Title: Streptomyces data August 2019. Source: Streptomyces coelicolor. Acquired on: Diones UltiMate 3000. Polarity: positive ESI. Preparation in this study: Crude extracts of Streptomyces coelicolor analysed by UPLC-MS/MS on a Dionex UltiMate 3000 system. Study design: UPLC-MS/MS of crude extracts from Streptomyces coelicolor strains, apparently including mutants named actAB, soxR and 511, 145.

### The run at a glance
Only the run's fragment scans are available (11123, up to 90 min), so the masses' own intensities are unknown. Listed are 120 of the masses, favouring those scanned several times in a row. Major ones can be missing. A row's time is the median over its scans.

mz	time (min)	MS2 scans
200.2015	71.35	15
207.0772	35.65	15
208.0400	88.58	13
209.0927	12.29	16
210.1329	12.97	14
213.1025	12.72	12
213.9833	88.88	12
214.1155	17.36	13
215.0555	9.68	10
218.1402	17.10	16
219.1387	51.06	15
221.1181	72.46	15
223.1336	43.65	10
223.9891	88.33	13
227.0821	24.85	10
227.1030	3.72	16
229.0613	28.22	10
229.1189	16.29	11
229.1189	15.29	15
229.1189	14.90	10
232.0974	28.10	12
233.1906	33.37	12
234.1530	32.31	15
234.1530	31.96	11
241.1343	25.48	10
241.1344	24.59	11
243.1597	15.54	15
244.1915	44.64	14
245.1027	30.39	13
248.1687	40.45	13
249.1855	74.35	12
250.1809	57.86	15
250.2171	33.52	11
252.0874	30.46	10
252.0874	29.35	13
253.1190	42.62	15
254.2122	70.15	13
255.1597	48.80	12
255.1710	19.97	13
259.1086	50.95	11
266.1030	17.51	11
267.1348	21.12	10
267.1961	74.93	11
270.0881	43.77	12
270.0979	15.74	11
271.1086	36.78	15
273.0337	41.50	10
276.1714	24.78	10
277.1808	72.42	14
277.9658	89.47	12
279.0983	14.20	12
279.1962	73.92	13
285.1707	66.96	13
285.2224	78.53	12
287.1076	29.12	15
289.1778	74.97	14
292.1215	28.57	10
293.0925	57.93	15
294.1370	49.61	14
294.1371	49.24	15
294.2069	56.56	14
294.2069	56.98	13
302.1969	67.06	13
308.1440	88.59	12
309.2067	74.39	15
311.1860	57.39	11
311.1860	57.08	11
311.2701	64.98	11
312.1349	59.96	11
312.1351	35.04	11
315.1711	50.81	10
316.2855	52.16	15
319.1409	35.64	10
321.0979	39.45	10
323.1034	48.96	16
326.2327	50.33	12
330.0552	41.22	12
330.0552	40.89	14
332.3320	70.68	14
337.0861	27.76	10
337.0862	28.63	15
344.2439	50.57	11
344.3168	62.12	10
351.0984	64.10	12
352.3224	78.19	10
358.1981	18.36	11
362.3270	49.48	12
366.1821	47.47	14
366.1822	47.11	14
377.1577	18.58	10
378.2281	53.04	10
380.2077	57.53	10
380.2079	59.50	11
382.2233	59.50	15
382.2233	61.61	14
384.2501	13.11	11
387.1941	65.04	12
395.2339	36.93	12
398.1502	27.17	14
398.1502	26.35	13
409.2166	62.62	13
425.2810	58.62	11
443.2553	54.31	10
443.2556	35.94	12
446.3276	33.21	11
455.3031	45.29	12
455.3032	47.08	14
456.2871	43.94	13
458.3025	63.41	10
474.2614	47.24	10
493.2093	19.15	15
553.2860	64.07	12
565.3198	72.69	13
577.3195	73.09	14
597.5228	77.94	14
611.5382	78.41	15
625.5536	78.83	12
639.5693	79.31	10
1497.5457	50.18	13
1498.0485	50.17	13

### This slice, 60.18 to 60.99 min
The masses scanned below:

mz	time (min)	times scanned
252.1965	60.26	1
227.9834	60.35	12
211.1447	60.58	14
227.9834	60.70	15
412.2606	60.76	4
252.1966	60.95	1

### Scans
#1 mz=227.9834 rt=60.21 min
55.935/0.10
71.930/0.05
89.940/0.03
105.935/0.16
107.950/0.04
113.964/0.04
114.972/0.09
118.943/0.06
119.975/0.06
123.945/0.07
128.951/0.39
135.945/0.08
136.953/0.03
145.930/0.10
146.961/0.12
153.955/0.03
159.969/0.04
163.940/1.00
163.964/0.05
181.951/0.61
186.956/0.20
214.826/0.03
Reads as inorganic or metal-containing ion.

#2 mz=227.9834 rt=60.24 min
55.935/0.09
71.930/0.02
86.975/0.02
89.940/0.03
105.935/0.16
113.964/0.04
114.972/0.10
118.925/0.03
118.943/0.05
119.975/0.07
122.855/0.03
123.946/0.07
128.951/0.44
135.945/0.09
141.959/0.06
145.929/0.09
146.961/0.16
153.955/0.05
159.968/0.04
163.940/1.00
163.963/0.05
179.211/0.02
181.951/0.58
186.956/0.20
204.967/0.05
Reads as inorganic or metal-containing ion.

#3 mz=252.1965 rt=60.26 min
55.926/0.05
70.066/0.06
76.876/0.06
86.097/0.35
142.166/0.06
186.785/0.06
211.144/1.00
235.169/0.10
Tentative composition C15H26NO2+. This ion alone may not settle the call. Some main peaks are unassigned, so the spectrum may be mixed.

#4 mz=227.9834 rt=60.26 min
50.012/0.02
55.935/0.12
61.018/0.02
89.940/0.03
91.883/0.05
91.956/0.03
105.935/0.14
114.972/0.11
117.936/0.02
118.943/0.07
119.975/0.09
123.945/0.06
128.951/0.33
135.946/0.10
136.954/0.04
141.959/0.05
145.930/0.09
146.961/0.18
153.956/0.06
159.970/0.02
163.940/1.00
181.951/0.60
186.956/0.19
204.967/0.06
Reads as inorganic or metal-containing ion.

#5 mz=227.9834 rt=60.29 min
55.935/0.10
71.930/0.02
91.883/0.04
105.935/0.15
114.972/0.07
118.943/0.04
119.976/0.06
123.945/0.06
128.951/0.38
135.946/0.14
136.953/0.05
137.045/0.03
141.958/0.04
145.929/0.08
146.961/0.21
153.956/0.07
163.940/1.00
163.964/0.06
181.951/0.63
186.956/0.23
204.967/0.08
Reads as inorganic or metal-containing ion.

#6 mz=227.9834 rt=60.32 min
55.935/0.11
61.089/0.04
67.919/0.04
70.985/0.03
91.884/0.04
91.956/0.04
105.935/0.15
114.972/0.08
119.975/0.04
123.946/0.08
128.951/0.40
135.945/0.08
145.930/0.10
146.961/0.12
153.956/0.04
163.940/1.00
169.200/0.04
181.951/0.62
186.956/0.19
Reads as inorganic or metal-containing ion.

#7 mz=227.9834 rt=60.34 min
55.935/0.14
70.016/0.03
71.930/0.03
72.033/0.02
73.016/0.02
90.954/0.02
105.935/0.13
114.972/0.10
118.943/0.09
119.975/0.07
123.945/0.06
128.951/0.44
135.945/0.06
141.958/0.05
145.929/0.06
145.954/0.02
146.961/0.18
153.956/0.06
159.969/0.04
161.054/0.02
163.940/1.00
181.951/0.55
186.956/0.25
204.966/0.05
Reads as inorganic or metal-containing ion.

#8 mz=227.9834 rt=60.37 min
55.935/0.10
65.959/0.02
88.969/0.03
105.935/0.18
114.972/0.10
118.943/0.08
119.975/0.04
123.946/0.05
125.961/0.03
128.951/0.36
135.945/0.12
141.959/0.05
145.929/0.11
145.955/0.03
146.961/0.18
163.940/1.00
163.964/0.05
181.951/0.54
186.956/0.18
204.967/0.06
Reads as inorganic or metal-containing ion.

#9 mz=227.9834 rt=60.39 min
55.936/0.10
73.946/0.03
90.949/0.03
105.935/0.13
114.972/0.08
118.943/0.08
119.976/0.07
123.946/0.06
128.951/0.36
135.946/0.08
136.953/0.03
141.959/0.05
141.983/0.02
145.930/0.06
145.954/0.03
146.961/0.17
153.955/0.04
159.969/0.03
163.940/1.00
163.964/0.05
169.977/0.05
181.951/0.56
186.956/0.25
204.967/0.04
Reads as inorganic or metal-containing ion.

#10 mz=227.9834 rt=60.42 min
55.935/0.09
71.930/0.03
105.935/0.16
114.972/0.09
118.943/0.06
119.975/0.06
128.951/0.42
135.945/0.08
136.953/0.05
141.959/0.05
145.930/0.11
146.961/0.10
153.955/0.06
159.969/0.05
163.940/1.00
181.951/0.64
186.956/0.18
Reads as inorganic or metal-containing ion.

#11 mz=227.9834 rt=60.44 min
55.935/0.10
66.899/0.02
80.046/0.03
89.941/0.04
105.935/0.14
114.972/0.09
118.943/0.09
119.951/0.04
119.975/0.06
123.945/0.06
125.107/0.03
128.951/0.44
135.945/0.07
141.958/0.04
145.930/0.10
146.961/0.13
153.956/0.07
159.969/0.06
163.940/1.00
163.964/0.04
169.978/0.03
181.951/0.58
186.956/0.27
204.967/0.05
Reads as inorganic or metal-containing ion.

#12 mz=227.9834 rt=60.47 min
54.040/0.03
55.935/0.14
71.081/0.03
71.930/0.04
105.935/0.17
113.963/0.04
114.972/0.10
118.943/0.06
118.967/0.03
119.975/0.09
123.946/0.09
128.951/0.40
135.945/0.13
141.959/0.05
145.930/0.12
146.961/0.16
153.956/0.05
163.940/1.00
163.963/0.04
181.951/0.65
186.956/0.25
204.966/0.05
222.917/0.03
Reads as inorganic or metal-containing ion.

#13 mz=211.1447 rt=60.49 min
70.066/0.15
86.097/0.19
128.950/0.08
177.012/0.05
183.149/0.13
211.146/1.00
Tentatively Cyclo(proline-leucine), CC(C)CC1NC(=O)C2CCCN2C1=O or a related isomer (C11H18N2O2, [M+H]+). Likely class: Carboxylic acids and derivatives.
Fragment ions: 211.146 C11H19N2O2+ precursor | 183.149 C10H19N2O+ (loss of CO) | 86.097 C5H12N+ (loss of C6H7NO2) | 70.066 C4H8N+ (loss of C7H11NO2)
Ranked candidates for C11H18N2O2 [M+H]+: Cyclo(proline-leucine), CC(C)CC1NC(=O)C2CCCN2C1=O: 0.48 | something else: 0.52

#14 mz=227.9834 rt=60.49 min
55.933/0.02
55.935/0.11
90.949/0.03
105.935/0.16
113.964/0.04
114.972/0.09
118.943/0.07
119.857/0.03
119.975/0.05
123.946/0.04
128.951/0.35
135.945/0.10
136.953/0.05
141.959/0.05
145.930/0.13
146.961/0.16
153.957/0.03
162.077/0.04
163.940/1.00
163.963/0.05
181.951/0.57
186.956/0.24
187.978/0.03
Reads as inorganic or metal-containing ion.

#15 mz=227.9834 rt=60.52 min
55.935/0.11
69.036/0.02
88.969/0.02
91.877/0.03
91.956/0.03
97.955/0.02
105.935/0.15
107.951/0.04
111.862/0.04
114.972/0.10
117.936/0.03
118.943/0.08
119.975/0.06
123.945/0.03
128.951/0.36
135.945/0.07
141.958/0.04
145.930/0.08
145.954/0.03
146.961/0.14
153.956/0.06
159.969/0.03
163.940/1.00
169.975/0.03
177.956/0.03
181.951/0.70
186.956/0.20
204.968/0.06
Reads as inorganic or metal-containing ion.

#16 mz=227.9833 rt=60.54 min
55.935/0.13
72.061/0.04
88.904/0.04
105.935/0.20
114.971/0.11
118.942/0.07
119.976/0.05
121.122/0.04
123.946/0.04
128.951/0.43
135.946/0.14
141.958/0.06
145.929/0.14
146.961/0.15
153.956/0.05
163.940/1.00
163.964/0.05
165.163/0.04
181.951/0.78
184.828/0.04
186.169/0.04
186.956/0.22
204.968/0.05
Reads as inorganic or metal-containing ion.

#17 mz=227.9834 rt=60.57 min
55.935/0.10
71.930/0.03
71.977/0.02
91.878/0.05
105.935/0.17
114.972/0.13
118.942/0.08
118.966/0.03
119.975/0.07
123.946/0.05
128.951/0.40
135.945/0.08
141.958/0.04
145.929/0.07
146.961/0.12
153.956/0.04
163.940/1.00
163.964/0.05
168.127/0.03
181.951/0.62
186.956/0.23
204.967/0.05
Reads as inorganic or metal-containing ion.

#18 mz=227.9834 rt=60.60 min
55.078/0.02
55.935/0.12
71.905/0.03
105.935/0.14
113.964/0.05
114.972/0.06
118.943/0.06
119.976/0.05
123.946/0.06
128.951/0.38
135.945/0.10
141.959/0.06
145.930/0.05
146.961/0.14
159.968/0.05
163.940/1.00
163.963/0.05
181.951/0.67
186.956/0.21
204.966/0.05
Reads as inorganic or metal-containing ion.

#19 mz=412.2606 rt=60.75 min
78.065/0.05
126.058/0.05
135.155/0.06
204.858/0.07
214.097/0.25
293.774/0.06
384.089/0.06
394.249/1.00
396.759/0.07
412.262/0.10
Composition C24H34N3O3+; not identified further.
Fragment ions: 412.262 C24H34N3O3+ precursor | 394.249 C24H32N3O2+ (loss of H2O) | 214.097 C12H12N3O+ (loss of C12H22O2)

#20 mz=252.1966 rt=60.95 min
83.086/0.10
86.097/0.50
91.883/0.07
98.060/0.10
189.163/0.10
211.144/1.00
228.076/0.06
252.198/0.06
Composition C15H26NO2+; not identified further. Some main peaks are unassigned, so the spectrum may be mixed.

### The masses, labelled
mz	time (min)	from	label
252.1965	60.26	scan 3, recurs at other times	tentatively C15H26NO2+ (the spectrum may be mixed) (perhaps background, or a peak's tail)
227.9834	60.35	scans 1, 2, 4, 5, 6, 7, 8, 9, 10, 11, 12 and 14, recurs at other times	probably an inorganic or metal-containing ion (perhaps background, or a peak's tail)
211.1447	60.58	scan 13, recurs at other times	tentatively Cyclo(proline-leucine) or an isomer, C11H18N2O2 [M+H]+ (perhaps background, or a peak's tail)
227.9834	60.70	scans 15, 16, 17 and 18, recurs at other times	probably an inorganic or metal-containing ion (perhaps background, or a peak's tail)
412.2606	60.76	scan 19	C24H34N3O3+
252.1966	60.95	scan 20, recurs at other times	probably C15H26NO2+ (the spectrum may be mixed) (perhaps background, or a peak's tail)